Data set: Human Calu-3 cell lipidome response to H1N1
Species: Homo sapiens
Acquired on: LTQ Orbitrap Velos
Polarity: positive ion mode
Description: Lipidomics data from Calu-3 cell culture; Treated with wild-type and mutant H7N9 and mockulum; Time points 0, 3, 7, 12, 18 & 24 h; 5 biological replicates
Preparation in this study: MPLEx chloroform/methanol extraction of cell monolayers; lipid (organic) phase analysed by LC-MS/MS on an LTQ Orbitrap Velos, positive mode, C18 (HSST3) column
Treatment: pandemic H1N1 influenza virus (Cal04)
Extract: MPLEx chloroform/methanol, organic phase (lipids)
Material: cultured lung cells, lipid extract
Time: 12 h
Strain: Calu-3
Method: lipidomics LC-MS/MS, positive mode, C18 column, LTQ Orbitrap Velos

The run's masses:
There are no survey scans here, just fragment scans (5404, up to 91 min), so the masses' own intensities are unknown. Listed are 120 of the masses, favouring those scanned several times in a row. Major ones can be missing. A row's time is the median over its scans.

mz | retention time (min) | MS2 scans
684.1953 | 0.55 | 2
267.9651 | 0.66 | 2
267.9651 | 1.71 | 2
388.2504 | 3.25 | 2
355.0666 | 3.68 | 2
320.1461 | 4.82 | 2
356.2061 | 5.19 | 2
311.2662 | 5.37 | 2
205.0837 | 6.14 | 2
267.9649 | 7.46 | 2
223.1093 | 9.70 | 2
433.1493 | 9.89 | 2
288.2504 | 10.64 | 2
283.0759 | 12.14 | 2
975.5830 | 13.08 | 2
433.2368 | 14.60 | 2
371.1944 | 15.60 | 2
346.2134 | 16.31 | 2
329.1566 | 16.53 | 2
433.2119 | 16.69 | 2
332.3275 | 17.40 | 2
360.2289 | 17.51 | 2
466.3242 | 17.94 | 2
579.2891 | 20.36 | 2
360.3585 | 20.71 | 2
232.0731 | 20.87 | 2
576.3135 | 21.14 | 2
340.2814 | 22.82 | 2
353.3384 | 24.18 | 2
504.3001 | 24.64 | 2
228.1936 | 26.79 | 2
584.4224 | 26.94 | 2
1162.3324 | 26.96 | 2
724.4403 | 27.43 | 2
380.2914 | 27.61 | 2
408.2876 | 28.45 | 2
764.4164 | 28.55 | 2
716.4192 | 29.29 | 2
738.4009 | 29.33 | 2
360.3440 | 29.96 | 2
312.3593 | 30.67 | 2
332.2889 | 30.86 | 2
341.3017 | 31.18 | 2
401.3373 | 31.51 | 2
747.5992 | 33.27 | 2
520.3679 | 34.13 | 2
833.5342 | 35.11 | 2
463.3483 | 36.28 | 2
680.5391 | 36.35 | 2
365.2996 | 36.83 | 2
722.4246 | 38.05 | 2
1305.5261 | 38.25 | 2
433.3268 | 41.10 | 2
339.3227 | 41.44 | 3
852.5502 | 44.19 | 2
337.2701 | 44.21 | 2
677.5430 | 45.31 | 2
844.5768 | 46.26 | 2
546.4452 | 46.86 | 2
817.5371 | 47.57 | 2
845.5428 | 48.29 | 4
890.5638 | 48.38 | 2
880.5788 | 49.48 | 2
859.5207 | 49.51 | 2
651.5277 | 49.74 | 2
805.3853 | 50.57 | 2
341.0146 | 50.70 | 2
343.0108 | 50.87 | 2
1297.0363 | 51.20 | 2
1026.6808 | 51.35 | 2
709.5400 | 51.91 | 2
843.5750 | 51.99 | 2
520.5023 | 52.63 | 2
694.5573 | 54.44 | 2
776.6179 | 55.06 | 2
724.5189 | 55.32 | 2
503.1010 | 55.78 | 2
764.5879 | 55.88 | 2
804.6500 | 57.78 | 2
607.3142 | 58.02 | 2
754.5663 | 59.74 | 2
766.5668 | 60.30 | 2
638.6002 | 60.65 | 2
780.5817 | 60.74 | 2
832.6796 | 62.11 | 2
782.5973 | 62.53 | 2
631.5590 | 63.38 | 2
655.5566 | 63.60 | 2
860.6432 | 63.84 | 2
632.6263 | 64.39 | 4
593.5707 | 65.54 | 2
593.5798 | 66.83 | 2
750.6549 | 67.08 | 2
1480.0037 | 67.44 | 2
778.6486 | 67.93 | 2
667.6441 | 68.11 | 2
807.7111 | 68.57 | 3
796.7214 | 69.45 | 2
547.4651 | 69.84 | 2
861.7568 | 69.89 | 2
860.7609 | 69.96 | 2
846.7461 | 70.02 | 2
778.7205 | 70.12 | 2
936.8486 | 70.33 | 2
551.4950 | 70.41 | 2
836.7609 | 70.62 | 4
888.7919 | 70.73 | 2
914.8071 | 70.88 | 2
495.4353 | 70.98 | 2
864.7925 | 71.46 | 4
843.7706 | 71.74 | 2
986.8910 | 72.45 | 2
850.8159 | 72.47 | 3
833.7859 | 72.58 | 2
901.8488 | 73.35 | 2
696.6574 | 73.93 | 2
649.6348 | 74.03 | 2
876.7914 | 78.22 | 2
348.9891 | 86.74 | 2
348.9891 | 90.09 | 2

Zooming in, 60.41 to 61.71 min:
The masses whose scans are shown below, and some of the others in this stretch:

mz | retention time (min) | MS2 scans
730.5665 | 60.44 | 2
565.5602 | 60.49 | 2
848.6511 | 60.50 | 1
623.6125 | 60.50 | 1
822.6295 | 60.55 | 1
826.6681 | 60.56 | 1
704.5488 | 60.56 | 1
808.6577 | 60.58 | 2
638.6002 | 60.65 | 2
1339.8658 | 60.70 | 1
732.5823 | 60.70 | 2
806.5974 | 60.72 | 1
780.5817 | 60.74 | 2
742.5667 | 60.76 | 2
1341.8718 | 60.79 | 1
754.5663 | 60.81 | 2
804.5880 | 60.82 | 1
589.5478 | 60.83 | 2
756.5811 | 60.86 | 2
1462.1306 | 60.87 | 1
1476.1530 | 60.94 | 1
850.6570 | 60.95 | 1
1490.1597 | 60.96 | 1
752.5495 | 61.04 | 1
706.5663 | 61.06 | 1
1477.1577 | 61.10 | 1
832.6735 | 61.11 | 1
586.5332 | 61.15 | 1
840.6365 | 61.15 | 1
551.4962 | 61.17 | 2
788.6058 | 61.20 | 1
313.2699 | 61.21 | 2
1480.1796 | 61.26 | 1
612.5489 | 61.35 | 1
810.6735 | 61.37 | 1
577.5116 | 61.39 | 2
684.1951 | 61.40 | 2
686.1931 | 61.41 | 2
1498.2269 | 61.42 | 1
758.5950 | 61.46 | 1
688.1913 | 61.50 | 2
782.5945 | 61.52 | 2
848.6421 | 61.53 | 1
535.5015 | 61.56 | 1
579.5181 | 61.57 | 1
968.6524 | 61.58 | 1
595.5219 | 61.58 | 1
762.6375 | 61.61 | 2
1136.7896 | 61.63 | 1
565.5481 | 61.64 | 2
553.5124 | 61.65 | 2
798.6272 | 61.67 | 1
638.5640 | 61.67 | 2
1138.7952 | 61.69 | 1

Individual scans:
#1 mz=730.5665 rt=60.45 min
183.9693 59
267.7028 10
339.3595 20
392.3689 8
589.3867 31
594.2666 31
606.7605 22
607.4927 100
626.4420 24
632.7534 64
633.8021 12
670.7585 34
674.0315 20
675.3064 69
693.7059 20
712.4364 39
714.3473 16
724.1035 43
The ion is C41H81NO7P+. A better scan would help confirm this.

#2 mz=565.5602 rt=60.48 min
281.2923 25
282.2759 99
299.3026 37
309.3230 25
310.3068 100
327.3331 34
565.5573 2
[M+H]+ of C36H72N2O2; a weak lead is N-[2-(hexadecanoylamino)ethyl]octadecanamide, CCCCCCCCCCCCCCCCCC(=O)NCCNC(=O)CCCCCCCCCCCCCCC or something close to it. (p = 0.52).
Candidates for C36H72N2O2 [M+H]+, with the chance of each: 0.43 N-[2-(hexadecanoylamino)ethyl]octadecanamide, CCCCCCCCCCCCCCCCCC(=O)NCCNC(=O)CCCCCCCCCCCCCCC; 0.57 not listed
Peak assignments: 281.2923 = C18H37N2+; 282.2759 = C18H36NO+; 299.3026 = C18H39N2O+; 309.3230 = C20H41N2+; 310.3068 = C20H40NO+; 327.3331 = C20H43N2O+; 565.5573 = C36H73N2O2+ precursor

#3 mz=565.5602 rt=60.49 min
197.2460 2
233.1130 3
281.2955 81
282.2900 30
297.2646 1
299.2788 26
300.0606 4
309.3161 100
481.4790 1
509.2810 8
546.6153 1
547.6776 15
The ion is C36H73N2O2+. A better scan would help confirm this.

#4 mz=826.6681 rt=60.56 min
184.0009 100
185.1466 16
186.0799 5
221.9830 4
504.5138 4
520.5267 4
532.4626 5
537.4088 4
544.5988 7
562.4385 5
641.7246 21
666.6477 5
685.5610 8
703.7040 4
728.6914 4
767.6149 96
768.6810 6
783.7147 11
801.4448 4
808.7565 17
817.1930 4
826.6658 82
Tentative composition C48H92NO9+. This ion alone may not settle the call.

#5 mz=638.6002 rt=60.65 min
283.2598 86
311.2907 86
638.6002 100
The ion is C40H80NO4+. (p = 0.95).
Peak assignments: 283.2598 = C18H35O2+; 311.2907 = C20H39O2+; 638.6002 = C40H80NO4+ precursor

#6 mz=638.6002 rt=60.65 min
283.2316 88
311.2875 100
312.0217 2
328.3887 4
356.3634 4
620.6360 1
The ion is C40H80NO4+. A better scan would help confirm this.

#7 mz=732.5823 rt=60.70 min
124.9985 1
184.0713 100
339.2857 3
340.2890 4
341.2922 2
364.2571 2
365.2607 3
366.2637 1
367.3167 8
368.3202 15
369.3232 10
[M+H]+ of PC O-33:1, C41H82NO7P (rule-based lipid annotation). Only the total of carbons and double bonds is known.
Peak assignments: 184.0713 = C5H15NO4P+; 367.3167 = C23H43O3+

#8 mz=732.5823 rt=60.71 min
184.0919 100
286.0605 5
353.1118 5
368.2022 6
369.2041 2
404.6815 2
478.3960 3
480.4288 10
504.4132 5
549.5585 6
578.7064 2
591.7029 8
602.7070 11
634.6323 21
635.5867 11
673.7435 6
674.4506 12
The ion is C41H83NO7P+. A better scan would help confirm this.

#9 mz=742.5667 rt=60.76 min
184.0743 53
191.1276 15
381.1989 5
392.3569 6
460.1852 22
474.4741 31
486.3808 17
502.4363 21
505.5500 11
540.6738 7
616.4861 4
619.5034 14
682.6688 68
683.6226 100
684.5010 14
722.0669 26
Tentative composition C42H81NO7P+.

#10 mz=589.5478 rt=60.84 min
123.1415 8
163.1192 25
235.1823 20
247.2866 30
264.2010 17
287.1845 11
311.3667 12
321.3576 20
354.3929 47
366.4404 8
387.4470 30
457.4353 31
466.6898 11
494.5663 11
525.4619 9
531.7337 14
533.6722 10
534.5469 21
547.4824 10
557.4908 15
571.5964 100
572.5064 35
The ion is C39H73O3+. A better scan would help confirm this.

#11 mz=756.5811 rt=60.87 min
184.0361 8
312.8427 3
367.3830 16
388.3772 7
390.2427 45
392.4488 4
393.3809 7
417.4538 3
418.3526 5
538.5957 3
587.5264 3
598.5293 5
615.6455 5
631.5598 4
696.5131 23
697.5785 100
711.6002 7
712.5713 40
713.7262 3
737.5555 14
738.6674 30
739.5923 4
The ion is C43H83NO7P+. A better scan would help confirm this.

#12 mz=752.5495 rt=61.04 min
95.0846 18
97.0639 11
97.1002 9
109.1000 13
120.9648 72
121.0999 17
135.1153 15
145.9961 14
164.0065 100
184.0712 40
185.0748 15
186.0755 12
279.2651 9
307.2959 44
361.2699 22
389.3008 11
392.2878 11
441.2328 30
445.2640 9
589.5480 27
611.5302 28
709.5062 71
Tentative composition C41H80NNaO7P+. (p = 0.88). Class: Glycerophospholipids. This ion alone may not settle the call.
Peak assignments: 95.0846 = C7H11+; 97.0639 = C6H9O+; 97.1002 = C7H13+; 109.1000 = C8H13+; 121.0999 = C9H13+; 135.1153 = C10H15+; 145.9961 = C2H6NNaO3P+; 164.0065 = C2H8NNaO4P+; 279.2651 = C19H35O+; 307.2959 = C21H39O+; 361.2699 = C23H37O3+; 389.3008 = C25H41O3+; 441.2328 = C21H39NaO6P+; 445.2640 = C21H43NaO6P+; 611.5302 = C39H72NaO3+; 709.5062 = C39H75NaO7P+ loss of C2H5N

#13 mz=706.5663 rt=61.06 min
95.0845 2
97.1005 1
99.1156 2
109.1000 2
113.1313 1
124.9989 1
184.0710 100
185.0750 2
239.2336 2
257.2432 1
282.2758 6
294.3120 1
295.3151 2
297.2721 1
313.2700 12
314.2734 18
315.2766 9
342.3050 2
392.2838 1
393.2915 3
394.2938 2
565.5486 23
The ion is C39H81NO7P+. (p = 1.00).
Peak assignments: 184.0710 = C5H15NO4P+; 282.2758 = C18H36NO+; 313.2700 = C19H37O3+; 565.5486 = C37H73O3+

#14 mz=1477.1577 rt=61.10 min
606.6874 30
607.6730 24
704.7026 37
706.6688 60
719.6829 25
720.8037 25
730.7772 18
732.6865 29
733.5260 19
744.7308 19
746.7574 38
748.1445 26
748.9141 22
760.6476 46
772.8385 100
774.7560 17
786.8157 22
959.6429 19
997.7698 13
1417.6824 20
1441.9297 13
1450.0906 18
Tentative composition C82H164N3O14P2+. This ion alone may not settle the call. Much of the strong signal is not assigned to this ion.

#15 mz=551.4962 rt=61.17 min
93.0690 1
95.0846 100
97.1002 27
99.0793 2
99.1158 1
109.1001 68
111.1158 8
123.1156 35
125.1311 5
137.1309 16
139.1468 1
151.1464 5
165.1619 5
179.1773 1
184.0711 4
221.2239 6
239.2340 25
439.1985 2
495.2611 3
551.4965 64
The ion is C35H67O4+. (p = 1.00).
Peak assignments: 95.0846 = C7H11+; 97.1002 = C7H13+; 109.1001 = C8H13+; 111.1158 = C8H15+; 123.1156 = C9H15+; 125.1311 = C9H17+; 137.1309 = C10H17+; 151.1464 = C11H19+; 165.1619 = C12H21+; 221.2239 = C16H29+; 239.2340 = C16H31O+; 551.4965 = C35H67O4+ precursor

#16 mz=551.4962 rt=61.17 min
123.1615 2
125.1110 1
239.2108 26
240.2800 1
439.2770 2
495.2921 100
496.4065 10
The ion is C35H67O4+. A better scan would help confirm this. Much of the strong signal is not assigned to this ion.

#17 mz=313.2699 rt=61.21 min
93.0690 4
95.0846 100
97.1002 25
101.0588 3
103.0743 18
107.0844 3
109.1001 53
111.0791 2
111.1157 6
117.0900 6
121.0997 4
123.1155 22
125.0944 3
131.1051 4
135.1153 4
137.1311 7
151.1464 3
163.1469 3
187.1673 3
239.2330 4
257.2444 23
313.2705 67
Probably MG 16:0, C19H38O4, as [M+H-H2O]+. (p = 0.72).
Peak assignments: 93.0690 = C7H9+; 95.0846 = C7H11+; 97.1002 = C7H13+; 103.0743 = C5H11O2+; 109.1001 = C8H13+; 111.1157 = C8H15+; 117.0900 = C6H13O2+; 123.1155 = C9H15+; 137.1311 = C10H17+; 257.2444 = C16H33O2+ loss of C3H4O; 313.2705 = C19H37O3+ precursor

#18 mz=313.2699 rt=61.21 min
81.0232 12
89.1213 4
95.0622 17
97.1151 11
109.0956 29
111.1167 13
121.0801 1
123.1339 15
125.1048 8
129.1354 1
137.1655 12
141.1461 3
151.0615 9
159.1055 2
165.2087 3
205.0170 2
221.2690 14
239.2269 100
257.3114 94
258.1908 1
The ion is C19H37O3+. A better scan would help confirm this. Much of the strong signal is not assigned to this ion.

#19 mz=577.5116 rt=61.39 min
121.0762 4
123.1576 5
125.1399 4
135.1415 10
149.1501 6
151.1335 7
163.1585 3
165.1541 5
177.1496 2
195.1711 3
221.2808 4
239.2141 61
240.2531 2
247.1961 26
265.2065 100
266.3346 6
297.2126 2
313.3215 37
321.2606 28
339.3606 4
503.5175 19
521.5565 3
The ion is C37H69O4+. A better scan would help confirm this. Much of the strong signal is not assigned to this ion.

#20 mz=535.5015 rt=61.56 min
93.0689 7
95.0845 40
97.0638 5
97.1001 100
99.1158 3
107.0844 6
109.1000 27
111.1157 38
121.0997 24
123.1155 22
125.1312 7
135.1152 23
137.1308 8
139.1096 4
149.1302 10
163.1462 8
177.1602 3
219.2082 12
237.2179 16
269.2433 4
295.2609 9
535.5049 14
Tentative composition C35H67O3+. (p = 0.58).
Peak assignments: 93.0689 = C7H9+; 95.0845 = C7H11+; 97.0638 = C6H9O+; 97.1001 = C7H13+; 107.0844 = C8H11+; 109.1000 = C8H13+; 111.1157 = C8H15+; 121.0997 = C9H13+; 123.1155 = C9H15+; 125.1312 = C9H17+; 135.1152 = C10H15+; 137.1308 = C10H17+; 149.1302 = C11H17+; 163.1462 = C12H19+; 219.2082 = C16H27+; 237.2179 = C16H29O+; 295.2609 = C19H35O2+; 535.5049 = C35H67O3+ precursor

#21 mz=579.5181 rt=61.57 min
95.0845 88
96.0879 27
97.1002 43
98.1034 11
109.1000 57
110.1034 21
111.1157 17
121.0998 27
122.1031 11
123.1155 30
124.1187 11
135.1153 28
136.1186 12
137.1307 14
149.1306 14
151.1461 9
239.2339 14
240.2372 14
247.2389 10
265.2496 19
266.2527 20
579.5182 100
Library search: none. No formula scored well. Fragments with one fitting formula: 151.1461 C11H19+, 149.1306 C11H17+, 137.1307 C10H17+, 135.1153 C10H15+, 123.1155 C9H15+, 121.0998 C9H13+, 111.1157 C8H15+, 109.1000 C8H13+, 97.1002 C7H13+, 95.0845 C7H11+.

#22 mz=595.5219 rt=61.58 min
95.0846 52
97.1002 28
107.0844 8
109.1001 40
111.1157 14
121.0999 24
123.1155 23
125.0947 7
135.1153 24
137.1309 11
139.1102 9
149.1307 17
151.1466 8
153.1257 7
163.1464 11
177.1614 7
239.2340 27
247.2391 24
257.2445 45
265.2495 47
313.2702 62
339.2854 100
Likely formula C37H70O5 ([M+H]+, ion C37H71O5+). (p = 1.00).
Peak assignments: 95.0846 = C7H11+; 97.1002 = C7H13+; 107.0844 = C8H11+; 109.1001 = C8H13+; 111.1157 = C8H15+; 121.0999 = C9H13+; 123.1155 = C9H15+; 125.0947 = C8H13O+; 135.1153 = C10H15+; 137.1309 = C10H17+; 139.1102 = C9H15O+; 149.1307 = C11H17+; 151.1466 = C11H19+; 153.1257 = C10H17O+; 163.1464 = C12H19+; 177.1614 = C13H21+; 239.2340 = C16H31O+; 247.2391 = C18H31+; 257.2445 = C16H33O2+; 265.2495 = C18H33O+; 313.2702 = C19H37O3+; 339.2854 = C21H39O3+

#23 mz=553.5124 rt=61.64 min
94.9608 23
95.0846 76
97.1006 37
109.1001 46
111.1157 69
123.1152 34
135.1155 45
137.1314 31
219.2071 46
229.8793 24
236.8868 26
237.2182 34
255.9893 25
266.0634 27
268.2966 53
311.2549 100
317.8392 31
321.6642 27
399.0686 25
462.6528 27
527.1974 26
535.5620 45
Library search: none. Candidate ion formulas, none certain: C35H69O4+ 0.45. Fragments with one fitting formula: 137.1314 C10H17+, 135.1155 C10H15+, 123.1152 C9H15+, 111.1157 C8H15+, 109.1001 C8H13+, 97.1006 C7H13+, 95.0846 C7H11+.

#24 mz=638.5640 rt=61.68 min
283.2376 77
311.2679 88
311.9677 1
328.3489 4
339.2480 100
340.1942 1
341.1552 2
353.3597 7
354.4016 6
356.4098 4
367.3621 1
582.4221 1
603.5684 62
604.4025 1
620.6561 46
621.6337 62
The ion is C39H76NO5+. A better scan would help confirm this. Much of the strong signal is not assigned to this ion.

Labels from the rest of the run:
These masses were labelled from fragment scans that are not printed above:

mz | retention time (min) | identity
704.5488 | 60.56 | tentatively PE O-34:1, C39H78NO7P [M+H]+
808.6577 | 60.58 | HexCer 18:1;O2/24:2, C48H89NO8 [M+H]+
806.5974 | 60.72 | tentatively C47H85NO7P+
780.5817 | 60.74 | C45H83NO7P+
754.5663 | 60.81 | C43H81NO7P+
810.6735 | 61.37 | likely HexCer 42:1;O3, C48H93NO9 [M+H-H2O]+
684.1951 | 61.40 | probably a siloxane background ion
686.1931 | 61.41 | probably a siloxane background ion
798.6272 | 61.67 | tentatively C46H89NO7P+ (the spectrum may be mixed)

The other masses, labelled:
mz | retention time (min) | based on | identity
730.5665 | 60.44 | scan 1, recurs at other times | probably C41H81NO7P+ (perhaps background, or a peak's tail)
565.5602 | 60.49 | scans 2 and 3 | tentatively N-[2-(hexadecanoylamino)ethyl]octadecanamide or an isomer, C36H72N2O2 [M+H]+, usually a lab contaminant
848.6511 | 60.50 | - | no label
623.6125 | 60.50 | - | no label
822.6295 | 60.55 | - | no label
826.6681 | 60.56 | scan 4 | tentatively C48H92NO9+
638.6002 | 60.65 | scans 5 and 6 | C40H80NO4+
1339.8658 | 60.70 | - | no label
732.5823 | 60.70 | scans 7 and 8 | PC O-33:1, C41H82NO7P [M+H]+
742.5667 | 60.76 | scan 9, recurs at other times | tentatively C42H81NO7P+ (perhaps background, or a peak's tail)
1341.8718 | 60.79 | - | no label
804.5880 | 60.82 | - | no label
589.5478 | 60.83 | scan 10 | probably C39H73O3+
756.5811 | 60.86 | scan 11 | probably C43H83NO7P+
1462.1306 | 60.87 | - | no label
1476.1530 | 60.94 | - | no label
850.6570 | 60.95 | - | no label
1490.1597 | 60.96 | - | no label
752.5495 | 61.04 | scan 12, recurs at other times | tentatively C41H80NNaO7P+ (perhaps background, or a peak's tail)
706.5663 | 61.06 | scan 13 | C39H81NO7P+
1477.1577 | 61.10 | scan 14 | tentatively C82H164N3O14P2+ (the spectrum may be mixed)
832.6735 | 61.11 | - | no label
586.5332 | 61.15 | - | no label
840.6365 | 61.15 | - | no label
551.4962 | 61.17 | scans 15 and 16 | C35H67O4+
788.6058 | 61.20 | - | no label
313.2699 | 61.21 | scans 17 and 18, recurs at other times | likely MG 16:0, C19H38O4 [M+H-H2O]+ (perhaps background, or a peak's tail)
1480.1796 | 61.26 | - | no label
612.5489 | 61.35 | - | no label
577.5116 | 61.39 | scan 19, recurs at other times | probably C37H69O4+ (the spectrum may be mixed) (perhaps background, or a peak's tail)
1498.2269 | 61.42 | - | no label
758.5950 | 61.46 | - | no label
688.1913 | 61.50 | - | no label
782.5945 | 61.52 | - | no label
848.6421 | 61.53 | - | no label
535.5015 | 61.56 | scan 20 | tentatively C35H67O3+
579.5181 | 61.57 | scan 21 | no label
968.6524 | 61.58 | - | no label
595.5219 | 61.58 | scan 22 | probably C37H70O5 [M+H]+
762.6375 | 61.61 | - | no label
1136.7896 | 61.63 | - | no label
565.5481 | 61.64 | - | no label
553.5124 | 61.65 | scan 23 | no label
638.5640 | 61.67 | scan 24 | probably C39H76NO5+ (the spectrum may be mixed)
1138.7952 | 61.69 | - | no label